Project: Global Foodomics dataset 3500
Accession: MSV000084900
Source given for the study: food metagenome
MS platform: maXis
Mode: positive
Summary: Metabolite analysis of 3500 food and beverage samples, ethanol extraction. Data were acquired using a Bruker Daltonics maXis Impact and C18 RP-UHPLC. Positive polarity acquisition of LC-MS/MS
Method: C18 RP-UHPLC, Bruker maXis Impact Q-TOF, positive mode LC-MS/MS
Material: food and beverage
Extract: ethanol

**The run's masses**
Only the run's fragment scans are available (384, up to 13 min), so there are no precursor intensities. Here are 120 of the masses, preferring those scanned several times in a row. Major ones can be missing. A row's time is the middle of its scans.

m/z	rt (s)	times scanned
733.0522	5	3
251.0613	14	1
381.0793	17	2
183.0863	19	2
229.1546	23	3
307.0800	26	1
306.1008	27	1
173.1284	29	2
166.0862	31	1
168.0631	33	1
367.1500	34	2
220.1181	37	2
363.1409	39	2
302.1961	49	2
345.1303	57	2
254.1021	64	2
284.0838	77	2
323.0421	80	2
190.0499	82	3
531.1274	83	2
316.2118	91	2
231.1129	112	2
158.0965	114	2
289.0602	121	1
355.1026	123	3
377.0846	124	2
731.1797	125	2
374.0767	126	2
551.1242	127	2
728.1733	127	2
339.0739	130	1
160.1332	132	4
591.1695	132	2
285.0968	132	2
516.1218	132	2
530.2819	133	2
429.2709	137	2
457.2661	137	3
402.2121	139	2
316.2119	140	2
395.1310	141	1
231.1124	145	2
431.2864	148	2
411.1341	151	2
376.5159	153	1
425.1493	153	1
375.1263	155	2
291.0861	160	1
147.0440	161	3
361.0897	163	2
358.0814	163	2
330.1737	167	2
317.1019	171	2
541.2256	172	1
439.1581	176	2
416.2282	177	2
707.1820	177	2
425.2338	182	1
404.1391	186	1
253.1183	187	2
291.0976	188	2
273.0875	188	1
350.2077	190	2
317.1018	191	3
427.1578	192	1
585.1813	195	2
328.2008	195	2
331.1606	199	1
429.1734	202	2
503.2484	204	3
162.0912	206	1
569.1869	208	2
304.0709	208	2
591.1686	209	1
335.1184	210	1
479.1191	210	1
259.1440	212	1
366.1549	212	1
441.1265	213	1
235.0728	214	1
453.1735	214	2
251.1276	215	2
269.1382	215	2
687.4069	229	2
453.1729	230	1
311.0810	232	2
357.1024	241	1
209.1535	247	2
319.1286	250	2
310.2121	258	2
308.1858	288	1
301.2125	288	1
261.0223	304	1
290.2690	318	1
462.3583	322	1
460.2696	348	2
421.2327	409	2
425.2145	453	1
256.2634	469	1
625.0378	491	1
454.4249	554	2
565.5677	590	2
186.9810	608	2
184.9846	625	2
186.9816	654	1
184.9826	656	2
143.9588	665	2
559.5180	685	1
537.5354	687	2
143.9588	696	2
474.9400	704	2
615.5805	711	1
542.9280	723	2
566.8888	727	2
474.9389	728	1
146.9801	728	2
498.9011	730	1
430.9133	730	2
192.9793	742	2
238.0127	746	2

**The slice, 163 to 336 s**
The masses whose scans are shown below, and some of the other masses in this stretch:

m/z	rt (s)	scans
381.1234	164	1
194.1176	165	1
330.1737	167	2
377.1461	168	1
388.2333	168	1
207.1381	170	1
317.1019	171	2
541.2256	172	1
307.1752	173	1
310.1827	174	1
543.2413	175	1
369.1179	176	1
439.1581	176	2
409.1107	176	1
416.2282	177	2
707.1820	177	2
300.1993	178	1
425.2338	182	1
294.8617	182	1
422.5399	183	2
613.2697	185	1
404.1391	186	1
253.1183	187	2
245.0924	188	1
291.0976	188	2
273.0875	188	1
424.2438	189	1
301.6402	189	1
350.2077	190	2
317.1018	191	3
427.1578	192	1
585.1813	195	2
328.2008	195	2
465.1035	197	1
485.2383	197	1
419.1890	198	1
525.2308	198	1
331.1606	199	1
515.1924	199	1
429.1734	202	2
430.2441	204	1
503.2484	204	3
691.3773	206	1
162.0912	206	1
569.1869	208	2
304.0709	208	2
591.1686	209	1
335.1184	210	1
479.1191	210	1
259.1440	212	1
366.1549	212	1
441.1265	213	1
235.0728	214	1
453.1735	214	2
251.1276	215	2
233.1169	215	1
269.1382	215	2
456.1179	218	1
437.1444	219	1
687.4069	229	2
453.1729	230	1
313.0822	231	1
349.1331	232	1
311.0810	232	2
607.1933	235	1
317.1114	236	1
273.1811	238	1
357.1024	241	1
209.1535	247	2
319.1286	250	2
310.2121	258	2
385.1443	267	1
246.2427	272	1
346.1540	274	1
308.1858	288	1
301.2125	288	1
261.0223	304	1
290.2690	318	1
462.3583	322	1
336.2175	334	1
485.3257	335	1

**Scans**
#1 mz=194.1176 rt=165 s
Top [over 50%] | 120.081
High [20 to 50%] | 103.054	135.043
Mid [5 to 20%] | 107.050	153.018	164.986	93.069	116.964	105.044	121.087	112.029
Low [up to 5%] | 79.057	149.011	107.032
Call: Best ion formula, uncertain: C11H16NO2+. The call may need more than this one scan.
Possible structures for C11H15NO2 [M+H]+ (probability):
0.44 Ethyl L-phenylalanate, CCOC(=O)C(N)Cc1ccccc1
0.56 not listed
Assigned peaks:
93.069 = C7H9+
103.054 = C8H7+ loss of C3H9NO2
107.050 = C7H7O+ loss of C4H9NO
120.081 = C8H10N+ loss of C3H6O2
135.043 = C8H7O2+ loss of C3H9N

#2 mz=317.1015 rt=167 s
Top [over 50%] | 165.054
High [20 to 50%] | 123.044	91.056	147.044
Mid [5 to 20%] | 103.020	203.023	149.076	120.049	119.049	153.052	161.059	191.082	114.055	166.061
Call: Best ion formula, uncertain: C17H17O6+. This scan alone may not settle the call.
Assigned peaks:
119.049 = C8H7O+
123.044 = C7H7O2+
147.044 = C9H7O2+
165.054 = C9H9O3+

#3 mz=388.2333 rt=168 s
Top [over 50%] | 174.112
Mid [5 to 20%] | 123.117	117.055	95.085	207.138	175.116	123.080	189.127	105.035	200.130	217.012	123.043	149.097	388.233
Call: Candidate ion formulas, none certain: C19H34NO7+ 0.65. Assuming C19H34NO7+: assigned product ions: 207.138 C13H19O2+, 189.127 C13H17O+, 174.112 C8H16NO3+, 149.097 C10H13O+, 123.117 C9H15+, 123.080 C8H11O+, 123.043 C7H7O2+, 117.055 C5H9O3+, 95.085 C7H11+.

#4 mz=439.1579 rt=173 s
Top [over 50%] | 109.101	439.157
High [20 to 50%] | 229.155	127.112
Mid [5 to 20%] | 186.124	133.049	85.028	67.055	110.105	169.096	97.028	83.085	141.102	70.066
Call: Best ion formula, uncertain: C19H28NaO10+. This ion alone may not settle the call.
Assigned peaks:
67.055 = C5H7+
83.085 = C6H11+
85.028 = C4H5O2+
97.028 = C5H5O2+
109.101 = C8H13+
127.112 = C8H15O+
133.049 = C5H9O4+
439.157 = precursor

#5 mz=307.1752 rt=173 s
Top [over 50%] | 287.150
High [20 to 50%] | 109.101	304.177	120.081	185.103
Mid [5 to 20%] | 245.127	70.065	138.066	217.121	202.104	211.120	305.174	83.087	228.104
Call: Small ions: 138.066 C6H8N3O+, 120.081 C8H10N+, 109.101 C8H13+, 70.065 C4H8N+. Commonly read as 120.081 (phenylalanine immonium), though other structures fit.

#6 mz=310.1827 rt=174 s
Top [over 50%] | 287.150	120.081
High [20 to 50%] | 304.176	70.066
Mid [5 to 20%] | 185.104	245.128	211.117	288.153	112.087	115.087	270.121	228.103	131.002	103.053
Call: Small ions: 120.081 C8H10N+. Commonly read as 120.081 (phenylalanine immonium), though other structures fit.

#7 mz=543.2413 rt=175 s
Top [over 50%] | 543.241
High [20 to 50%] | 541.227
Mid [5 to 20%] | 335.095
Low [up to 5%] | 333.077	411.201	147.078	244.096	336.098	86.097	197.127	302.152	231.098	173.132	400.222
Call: Ion C24H40NaO12+, likely [M+Na]+ of C24H40O12; structure open.

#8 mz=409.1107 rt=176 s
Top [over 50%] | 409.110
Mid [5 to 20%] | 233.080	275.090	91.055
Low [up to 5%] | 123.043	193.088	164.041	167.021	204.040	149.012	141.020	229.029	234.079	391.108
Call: The ion is C17H22NaO10+.

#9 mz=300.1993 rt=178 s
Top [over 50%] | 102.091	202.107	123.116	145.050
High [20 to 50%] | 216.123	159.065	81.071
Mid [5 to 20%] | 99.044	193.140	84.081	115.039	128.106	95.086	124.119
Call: Probably not a sample metabolite as such: magnesium adduct ion, MgC12H31NO4Na+.

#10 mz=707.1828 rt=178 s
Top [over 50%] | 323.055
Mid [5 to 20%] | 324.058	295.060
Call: Best ion formula, uncertain: C32H35O18+.
Assigned peaks:
295.060 = C17H11O5+
323.055 = C18H11O6+

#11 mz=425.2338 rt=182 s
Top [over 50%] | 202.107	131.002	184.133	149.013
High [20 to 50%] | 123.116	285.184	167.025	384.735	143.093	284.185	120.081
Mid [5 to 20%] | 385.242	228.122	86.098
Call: Small ions: 120.081 C8H10N+. Commonly read as 120.081 (phenylalanine immonium), though other structures fit.

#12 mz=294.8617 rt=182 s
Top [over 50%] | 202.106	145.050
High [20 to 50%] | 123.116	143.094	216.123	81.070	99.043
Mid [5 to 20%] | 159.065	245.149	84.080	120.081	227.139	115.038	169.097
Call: Small ions: 84.080 C5H10N+, 81.070 C6H9+. Commonly read as 84.080 (lysine or pipecolate immonium), though other structures fit.

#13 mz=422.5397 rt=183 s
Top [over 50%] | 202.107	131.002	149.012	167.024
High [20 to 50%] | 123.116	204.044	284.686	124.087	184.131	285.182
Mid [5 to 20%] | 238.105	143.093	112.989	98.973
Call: Small ions: 124.087 C6H10N3+, 123.116 C9H15+.

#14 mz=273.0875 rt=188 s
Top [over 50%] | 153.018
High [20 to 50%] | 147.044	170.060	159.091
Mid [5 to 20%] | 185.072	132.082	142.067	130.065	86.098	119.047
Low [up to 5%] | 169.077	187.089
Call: Tentatively Malonyltryptophan, O=C(O)CC(=O)NC(Cc1c[nH]c2ccccc12)C(=O)O or a related isomer (C14H14N2O5, [M+H-H2O]+). This ion alone may not settle the call.
Assigned peaks:
130.065 = C9H8N+
147.044 = C9H7O2+
153.018 = C7H5O4+
159.091 = C10H11N2+
169.077 = C11H9N2+
170.060 = C11H8NO+
185.072 = C11H9N2O+ loss of C3H4O3

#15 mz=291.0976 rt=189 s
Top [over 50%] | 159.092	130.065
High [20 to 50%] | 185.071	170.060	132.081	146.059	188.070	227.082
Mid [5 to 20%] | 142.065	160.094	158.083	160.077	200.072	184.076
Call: Tentatively Malonyltryptophan, O=C(O)CC(=O)NC(Cc1c[nH]c2ccccc12)C(=O)O (C14H14N2O5, [M+H]+). Class: Carboxylic acids and derivatives.
Possible structures for C14H14N2O5 [M+H]+ (probability):
0.66 Malonyltryptophan, O=C(O)CC(=O)NC(Cc1c[nH]c2ccccc12)C(=O)O
0.34 not listed
Assigned peaks:
130.065 = C9H8N+
132.081 = C9H10N+
142.065 = C10H8N+
146.059 = C9H8NO+
158.083 = C10H10N2+•
159.092 = C10H11N2+
170.060 = C11H8NO+
184.076 = C12H10NO+
185.071 = C11H9N2O+
188.070 = C11H10NO2+
200.072 = C12H10NO2+ loss of C2H5NO3
227.082 = C13H11N2O2+ loss of CH2O2 + H2O

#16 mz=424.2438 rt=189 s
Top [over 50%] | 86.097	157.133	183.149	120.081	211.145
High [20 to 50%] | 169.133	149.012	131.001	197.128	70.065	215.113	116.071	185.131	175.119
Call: Small ions: 120.081 C8H10N+, 116.071 C5H10NO2+, 86.097 C5H12N+, 70.065 C4H8N+. Commonly read as 120.081 (phenylalanine immonium), 86.097 (leucine or isoleucine immonium), 70.065 (proline immonium), though other structures fit.

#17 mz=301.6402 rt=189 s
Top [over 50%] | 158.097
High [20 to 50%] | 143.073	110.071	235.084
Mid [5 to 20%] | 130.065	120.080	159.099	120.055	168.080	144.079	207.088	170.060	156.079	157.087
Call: No annotation.

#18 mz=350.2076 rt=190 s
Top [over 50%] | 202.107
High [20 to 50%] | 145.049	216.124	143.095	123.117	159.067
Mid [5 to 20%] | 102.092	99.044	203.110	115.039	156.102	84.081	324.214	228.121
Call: Small ions: 159.067 C8H7N4+, 156.102 C8H14NO2+, 123.117 C9H15+, 115.039 C5H7O3+, 102.092 C5H12NO+, 99.044 C5H7O2+, 84.081 C5H10N+. Candidate ion formulas, none certain: C18H28N3O4+ 0.49.

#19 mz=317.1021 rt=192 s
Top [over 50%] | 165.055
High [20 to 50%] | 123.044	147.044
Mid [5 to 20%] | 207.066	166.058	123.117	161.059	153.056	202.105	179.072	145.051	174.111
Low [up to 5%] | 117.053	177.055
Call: Ion C17H17O6+, likely [M+H]+ of C17H16O6; structure open.
Assigned peaks:
123.044 = C7H7O2+
147.044 = C9H7O2+
153.056 = C8H9O3+
161.059 = C10H9O2+
165.055 = C9H9O3+
177.055 = C10H9O3+
207.066 = C11H11O4+

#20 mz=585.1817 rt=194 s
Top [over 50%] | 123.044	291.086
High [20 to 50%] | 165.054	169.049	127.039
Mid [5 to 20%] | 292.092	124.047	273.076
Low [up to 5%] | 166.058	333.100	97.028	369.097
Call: Tentatively 3-hydroxyphloretin 2'-O-xylosylglucoside, O=C(CCc1ccc(O)c(O)c1)c1c(O)cc(O)cc1OC1OC(COC2OCC(O)C(O)C2O)C(O)C(O)C1O or a related isomer (C26H32O15, [M+H]+). Class: Flavonoids.
Assigned peaks:
97.028 = C5H5O2+
123.044 = C7H7O2+
127.039 = C6H7O3+
165.054 = C9H9O3+
169.049 = C8H9O4+
273.076 = C15H13O5+
291.086 = C15H15O6+

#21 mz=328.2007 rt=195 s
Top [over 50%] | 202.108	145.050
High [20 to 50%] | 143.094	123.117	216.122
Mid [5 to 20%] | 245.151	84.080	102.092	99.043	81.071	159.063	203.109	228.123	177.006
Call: Small ions: 123.117 C9H15+, 102.092 C5H12NO+, 81.071 C6H9+.

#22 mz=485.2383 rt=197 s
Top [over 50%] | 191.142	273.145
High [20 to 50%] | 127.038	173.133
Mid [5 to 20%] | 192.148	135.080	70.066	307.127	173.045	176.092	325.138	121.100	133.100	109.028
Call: Small ions: 173.133 C13H17+, 109.028 C6H5O2+.

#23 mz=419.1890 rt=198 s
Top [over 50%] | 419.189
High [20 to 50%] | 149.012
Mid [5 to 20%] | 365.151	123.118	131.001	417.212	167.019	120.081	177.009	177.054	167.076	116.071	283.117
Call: Small ions: 120.081 C8H10N+, 116.071 C5H10NO2+. Commonly read as 120.081 (phenylalanine immonium), though other structures fit.

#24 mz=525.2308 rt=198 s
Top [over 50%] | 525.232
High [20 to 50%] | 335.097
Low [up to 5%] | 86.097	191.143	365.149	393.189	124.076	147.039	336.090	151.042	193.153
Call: Mass differences fit C5H8O4 to 393.189. Small ions: 124.076 C7H10NO+.

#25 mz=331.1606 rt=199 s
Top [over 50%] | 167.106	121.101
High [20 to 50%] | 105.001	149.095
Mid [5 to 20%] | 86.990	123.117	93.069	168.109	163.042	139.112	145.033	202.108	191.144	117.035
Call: Small ions: 123.117 C9H15+, 121.101 C9H13+, 93.069 C7H9+.

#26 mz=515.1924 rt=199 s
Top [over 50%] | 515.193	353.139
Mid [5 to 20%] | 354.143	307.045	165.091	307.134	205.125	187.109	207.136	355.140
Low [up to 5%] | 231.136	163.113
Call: Best ion formula, uncertain: C22H36NaO10S+.
Assigned peaks:
165.091 = C10H13O2+
187.109 = C11H16NaO+
207.136 = C11H20NaO2+
231.136 = C13H20NaO2+
307.045 = C9H16NaO8S+
307.134 = C15H24NaO3S+
353.139 = C16H26NaO5S+
355.140 = C17H23O8+
515.193 = precursor

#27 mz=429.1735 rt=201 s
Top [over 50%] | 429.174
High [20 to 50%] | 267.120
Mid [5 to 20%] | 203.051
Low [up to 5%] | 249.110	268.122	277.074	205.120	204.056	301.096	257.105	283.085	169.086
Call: Ion C18H30NaO10+, likely [M+Na]+ of C18H30O10; structure open. This scan alone may not settle the call.
Possible structures for C18H30O10 [M+Na]+ (probability):
0.10 CC(CC=CCC(C)C(CC(=O)O)OC1OC(CO)C(O)C(O)C1O)C(=O)O
0.90 not listed
Assigned peaks:
205.120 = C11H18NaO2+
249.110 = C12H18NaO4+
267.120 = C12H20NaO5+
429.174 = precursor

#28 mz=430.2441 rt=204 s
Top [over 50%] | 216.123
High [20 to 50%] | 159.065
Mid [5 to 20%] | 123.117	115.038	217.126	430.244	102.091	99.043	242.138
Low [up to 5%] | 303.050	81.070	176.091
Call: Likely COC(=O)CCC(=O)OCCN1C(C)(C)CC(OC(=O)CCC(=O)OC)CC1(C)C (C21H35NO8, [M+H]+). Class: Carboxylic acids and derivatives.
Possible structures for C21H35NO8 [M+H]+ (probability):
0.78 COC(=O)CCC(=O)OCCN1C(C)(C)CC(OC(=O)CCC(=O)OC)CC1(C)C
0.22 not listed
Assigned peaks:
99.043 = C5H7O2+
102.091 = C5H12NO+
115.038 = C5H7O3+ (*C(=O)CCC(=O)OC)
123.117 = C9H15+
159.065 = C7H11O4+ (*CCOC(=O)CCC(=O)OC)
216.123 = C10H18NO4+
242.138 = C12H20NO4+
430.244 = precursor

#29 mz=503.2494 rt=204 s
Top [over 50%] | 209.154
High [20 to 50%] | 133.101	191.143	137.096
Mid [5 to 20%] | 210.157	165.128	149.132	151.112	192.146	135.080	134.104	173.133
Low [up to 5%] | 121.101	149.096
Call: Tentatively CC1=C(C=CC(C)OC2OC(COC3OCC(O)C(O)C3O)C(O)C(O)C2O)C(C)(C)CC(=O)C1 or a related isomer (C24H38O11, [M+H]+). Class: Fatty Acyls.
Possible structures for C24H38O11 [M+H]+ (probability):
0.25 CC1=C(C=CC(C)OC2OC(COC3OCC(O)C(O)C3O)C(O)C(O)C2O)C(C)(C)CC(=O)C1
0.07 CC1=CC(=O)CC(C)(C)C1C=CC(C)OC1OC(COC2OC(CO)C(O)C2O)C(O)C(O)C1O
0.05 CC1=C(C=CC(C)OC2OC(CO)C(O)C(O)C2OC2OCC(O)(CO)C2O)C(C)(C)CC(=O)C1
0.03 3-Oxo-alpha-ionol 9-[apiosyl-(1->6)-glucoside], CC1=CC(=O)CC(C)(C)C1C=CC(C)OC1OC(COC2OCC(O)(CO)C2O)C(O)C(O)C1O
0.60 not listed
Assigned peaks:
133.101 = C10H13+
135.080 = C9H11O+
137.096 = C9H13O+
149.132 = C11H17+
151.112 = C10H15O+
165.128 = C11H17O+
173.133 = C13H17+
191.143 = C13H19O+
209.154 = C13H21O2+

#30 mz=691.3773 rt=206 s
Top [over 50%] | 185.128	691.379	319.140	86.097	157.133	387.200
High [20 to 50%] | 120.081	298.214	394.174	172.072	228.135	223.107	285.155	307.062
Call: Ion C32H51N8O9+, likely [M+H]+ of C32H50N8O9; structure open. Class: Polypeptides.
Assigned peaks:
86.097 = C5H12N+
120.081 = C8H10N+
157.133 = C8H17N2O+
172.072 = C6H10N3O3+
185.128 = C9H17N2O2+
223.107 = C11H15N2O3+
691.379 = precursor

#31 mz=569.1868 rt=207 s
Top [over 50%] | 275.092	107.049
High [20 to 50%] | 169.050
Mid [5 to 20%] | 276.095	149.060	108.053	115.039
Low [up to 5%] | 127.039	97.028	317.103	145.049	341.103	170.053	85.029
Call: Ion C26H33O14+, likely [M+H]+ of C26H32O14; structure open. Class: Flavonoids.
Assigned peaks:
97.028 = C5H5O2+
107.049 = C7H7O+
115.039 = C5H7O3+
127.039 = C6H7O3+
149.060 = C9H9O2+
169.050 = C8H9O4+
275.092 = C15H15O5+
317.103 = C17H17O6+

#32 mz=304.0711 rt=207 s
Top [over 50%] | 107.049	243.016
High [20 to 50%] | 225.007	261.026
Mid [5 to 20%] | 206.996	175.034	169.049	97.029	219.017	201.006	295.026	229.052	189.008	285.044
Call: Probably not a sample metabolite as such: calcium adduct ion, CaC10H18NO7+.

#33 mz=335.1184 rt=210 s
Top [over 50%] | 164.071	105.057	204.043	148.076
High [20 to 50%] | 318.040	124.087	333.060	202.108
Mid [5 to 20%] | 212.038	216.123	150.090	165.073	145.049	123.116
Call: Ion C15H19N4O3S+, likely [M+H]+ of C15H18N4O3S; structure open. Class: Benzene and substituted derivatives.
Assigned peaks:
105.057 = C7H7N+•
123.116 = C9H15+
124.087 = C6H10N3+
148.076 = C9H10NO+
150.090 = C7H10N4+•
164.071 = C9H10NO2+
212.038 = C9H10NO3S+

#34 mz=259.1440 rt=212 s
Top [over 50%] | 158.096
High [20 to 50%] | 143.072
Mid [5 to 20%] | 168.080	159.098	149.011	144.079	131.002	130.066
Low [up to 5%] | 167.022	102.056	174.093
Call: Mass differences fit C3H9NO2 to 168.080. Small ions: 158.096 C11H12N+, 130.066 C9H8N+. Candidate ion formulas, none certain: C15H19N2O2+ 0.36.

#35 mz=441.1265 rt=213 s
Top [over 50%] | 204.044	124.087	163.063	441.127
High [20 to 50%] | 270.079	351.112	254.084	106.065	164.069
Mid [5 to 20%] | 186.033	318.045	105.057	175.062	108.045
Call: Small ions: 108.045 C6H6NO+, 106.065 C7H8N+. Candidate ion formulas, none certain: C18H25N4O5S2+ 0.30.

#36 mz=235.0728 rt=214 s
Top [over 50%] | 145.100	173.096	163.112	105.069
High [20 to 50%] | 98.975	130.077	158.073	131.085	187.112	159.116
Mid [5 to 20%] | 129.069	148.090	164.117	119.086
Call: Small ions: 131.085 C10H11+, 129.069 C10H9+.

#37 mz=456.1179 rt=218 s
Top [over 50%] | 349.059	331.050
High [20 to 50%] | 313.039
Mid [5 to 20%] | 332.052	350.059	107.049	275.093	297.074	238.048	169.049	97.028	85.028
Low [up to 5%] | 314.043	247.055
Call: Small ions: 107.049 C7H7O+, 85.028 C4H5O2+.

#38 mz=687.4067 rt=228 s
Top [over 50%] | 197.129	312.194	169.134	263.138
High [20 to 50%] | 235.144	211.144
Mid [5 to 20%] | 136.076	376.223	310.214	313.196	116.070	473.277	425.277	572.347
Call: Ion C35H55N6O8+, likely [M+H]+ of C35H54N6O8; structure open. Class: Polypeptides.
Possible structures for C35H54N6O8 [M+H]+ (probability):
0.08 CC(C)CC(NC(=O)C(NC(=O)C(N)Cc1ccc(O)cc1)C(C)C)C(=O)N1CCCC1C(=O)NC(C(=O)N1CCCC1C(=O)O)C(C)C (in silico)
0.03 CCC(C)C(NC(=O)C(NC(=O)C(N)Cc1ccc(O)cc1)C(C)C)C(=O)N1CCCC1C(=O)NC(C(=O)N1CCCC1C(=O)O)C(C)C (in silico)
0.89 not listed
Assigned peaks:
116.070 = C5H10NO2+
136.076 = C8H10NO+
169.134 = C9H17N2O+
197.129 = C10H17N2O2+
211.144 = C11H19N2O2+
235.144 = C13H19N2O2+
310.214 = C16H28N3O3+
376.223 = C20H30N3O4+
473.277 = C25H37N4O5+

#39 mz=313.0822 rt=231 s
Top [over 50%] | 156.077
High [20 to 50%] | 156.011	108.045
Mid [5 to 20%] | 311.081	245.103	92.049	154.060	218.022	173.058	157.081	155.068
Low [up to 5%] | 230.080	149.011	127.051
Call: Small ions: 156.077 C6H10N3O2+, 154.060 C6H8N3O2+, 108.045 C6H6NO+, 92.049 C6H6N+.

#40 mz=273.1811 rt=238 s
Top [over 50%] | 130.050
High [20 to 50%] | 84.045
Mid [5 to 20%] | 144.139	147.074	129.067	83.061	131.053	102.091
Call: [M+H]+ of C13H24N2O4; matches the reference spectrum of CCCCCCCC(=O)NC(CCC(N)=O)C(=O)O.
Assigned peaks:
83.061 = C4H7N2+
84.045 = C4H6NO+
129.067 = C5H9N2O2+
130.050 = C5H8NO3+ (*C(CCC(N)=O)C(=O)O)
144.139 = C8H18NO+ (*NC(=O)CCCCCCC)

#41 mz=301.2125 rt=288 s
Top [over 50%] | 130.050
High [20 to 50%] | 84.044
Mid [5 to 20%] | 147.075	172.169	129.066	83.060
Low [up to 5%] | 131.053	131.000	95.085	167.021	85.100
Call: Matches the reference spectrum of Gln-C10:0. Formula C15H28N2O4, ion [M+H]+, structure CCCCCCCCCC(=O)NC(CCC(N)=O)C(=O)O.
Assigned peaks:
83.060 = C4H7N2+
84.044 = C4H6NO+
95.085 = C7H11+
129.066 = C5H9N2O2+
130.050 = C5H8NO3+ (*C(CCC(N)=O)C(=O)O)

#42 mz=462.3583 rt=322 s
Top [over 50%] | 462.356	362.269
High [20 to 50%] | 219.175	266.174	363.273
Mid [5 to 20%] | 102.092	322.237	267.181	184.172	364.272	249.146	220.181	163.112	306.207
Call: Ion C28H48NO4+, likely [M+H]+ of C28H47NO4; structure open.
Possible structures for C28H47NO4 [M+H]+ (probability):
0.21 CC(C)(C)c1cc(CCC(=O)OCCN2C(C)(C)CC(O)CC2(C)C)cc(C(C)(C)C)c1O (in silico)
0.04 CC(C)(C)c1cc(CCC(=O)OC2CC(C)(C)N(CCO)C(C)(C)C2)cc(C(C)(C)C)c1O
0.04 CCCCc1cc(CCC(=O)OCCN2C(C)(C)CC(O)CC2(C)C)cc(CCCC)c1O
0.71 not listed
Assigned peaks:
102.092 = C5H12NO+
163.112 = C11H15O+
219.175 = C15H23O+
266.174 = C15H24NO3+
306.207 = C18H28NO3+
322.237 = C19H32NO3+
362.269 = C22H36NO3+
462.356 = precursor

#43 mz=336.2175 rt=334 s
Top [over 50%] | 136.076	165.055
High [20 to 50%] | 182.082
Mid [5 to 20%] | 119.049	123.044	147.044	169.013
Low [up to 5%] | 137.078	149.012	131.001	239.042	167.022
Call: [M+H]+, C19H29NO4, CCCCCCCCCC(=O)NC(Cc1ccc(O)cc1)C(=O)O, C10:0 N-Acyl Tyrosine [level 2]. Compound class: Organic acids and derivatives / Carboxylic acids and derivatives.
Assigned peaks:
119.049 = C8H7O+
123.044 = C7H7O2+
136.076 = C8H10NO+ tyrosine immonium
147.044 = C9H7O2+
165.055 = C9H9O3+ (*C(Cc1ccc(O)cc1)C(=O)O)
182.082 = C9H12NO3+ (*NC(Cc1ccc(O)cc1)C(=O)O)

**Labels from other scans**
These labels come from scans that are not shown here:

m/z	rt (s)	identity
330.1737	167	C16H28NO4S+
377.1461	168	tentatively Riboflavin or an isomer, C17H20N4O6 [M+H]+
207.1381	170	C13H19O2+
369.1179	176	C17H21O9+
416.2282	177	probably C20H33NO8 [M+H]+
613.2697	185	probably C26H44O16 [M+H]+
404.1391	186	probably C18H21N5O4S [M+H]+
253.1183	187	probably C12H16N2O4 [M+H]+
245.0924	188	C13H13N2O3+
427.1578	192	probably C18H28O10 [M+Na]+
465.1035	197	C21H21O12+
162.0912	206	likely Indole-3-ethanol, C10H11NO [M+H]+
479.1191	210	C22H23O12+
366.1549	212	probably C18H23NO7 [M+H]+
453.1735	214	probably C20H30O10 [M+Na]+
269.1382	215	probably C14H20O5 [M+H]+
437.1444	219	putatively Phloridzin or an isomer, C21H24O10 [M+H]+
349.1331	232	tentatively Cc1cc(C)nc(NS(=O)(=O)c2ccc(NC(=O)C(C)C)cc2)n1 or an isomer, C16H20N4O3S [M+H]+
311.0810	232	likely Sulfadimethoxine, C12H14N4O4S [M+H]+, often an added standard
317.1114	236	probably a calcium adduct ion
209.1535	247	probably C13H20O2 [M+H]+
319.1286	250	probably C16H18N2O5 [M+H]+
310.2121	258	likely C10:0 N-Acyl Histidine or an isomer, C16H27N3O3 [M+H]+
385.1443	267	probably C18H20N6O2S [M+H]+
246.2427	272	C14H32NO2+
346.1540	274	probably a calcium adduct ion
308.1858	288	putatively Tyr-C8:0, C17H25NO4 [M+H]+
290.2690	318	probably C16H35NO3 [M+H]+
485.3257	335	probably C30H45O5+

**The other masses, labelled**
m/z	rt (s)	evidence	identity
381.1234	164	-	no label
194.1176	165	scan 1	tentatively C11H16NO2+
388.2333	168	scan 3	no label
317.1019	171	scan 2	tentatively C17H17O6+
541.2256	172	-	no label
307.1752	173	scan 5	no label
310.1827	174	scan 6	no label
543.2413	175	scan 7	probably C24H40O12 [M+Na]+
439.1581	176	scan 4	tentatively C19H28NaO10+
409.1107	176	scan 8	probably C17H22NaO10+
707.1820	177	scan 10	tentatively C32H35O18+
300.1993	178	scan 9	probably a magnesium adduct ion
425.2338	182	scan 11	no label
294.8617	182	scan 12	no label
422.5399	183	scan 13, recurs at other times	no label (perhaps background, or a peak's tail)
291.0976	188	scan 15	tentatively Malonyltryptophan, C14H14N2O5 [M+H]+
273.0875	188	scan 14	tentatively Malonyltryptophan or an isomer, C14H14N2O5 [M+H-H2O]+
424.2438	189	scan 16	no label
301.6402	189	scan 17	no label
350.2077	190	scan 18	no label
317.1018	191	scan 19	probably C17H16O6 [M+H]+
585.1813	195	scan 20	tentatively 3-hydroxyphloretin 2'-O-xylosylglucoside or an isomer, C26H32O15 [M+H]+
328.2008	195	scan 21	no label
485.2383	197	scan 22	no label
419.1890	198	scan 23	no label
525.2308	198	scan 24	no label
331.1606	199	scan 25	no label
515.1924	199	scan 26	tentatively C22H36NaO10S+
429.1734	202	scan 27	probably C18H30O10 [M+Na]+
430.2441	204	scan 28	likely COC(=O)CCC(=O)OCCN1C(C)(C)CC(OC(=O)CCC(=O)OC)CC1(C)C, C21H35NO8 [M+H]+, usually a lab contaminant
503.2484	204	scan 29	tentatively CC1=C(C=CC(C)OC2OC(COC3OCC(O)C(O)C3O)C(O)C(O)C2O)C(C)(C)CC(=O)C1 or an isomer, C24H38O11 [M+H]+
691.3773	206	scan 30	probably C32H50N8O9 [M+H]+
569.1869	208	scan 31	probably C26H32O14 [M+H]+
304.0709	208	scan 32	probably a calcium adduct ion
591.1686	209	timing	probably [M+Na]+ of the molecule that gives 569.1869 (C26H32O14)
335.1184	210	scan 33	probably C15H18N4O3S [M+H]+
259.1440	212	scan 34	no label
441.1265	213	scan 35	no label
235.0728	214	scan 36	no label
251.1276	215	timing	probably [M+H-H2O]+ of the molecule that gives 269.1382 (C14H20O5)
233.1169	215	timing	probably [M+H-2H2O]+ of the molecule that gives 269.1382 (C14H20O5)
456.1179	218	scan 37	no label
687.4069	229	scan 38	probably C35H54N6O8 [M+H]+
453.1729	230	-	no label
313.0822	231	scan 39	no label
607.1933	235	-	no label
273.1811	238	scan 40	putatively CCCCCCCC(=O)NC(CCC(N)=O)C(=O)O, C13H24N2O4 [M+H]+
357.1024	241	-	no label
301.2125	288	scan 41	putatively Gln-C10:0, C15H28N2O4 [M+H]+
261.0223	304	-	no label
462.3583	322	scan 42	probably C28H47NO4 [M+H]+
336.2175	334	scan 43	putatively C10:0 N-Acyl Tyrosine, C19H29NO4 [M+H]+

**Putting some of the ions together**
- At 208 s, 2 masses probably come from one molecule, C26H32O14: 569.1869 [M+H]+ and 591.1686 [M+Na]+.
- At 215 s, 3 masses probably come from one molecule, C14H20O5: 269.1382 [M+H]+, 251.1276 [M+H-H2O]+ and 233.1169 [M+H-2H2O]+.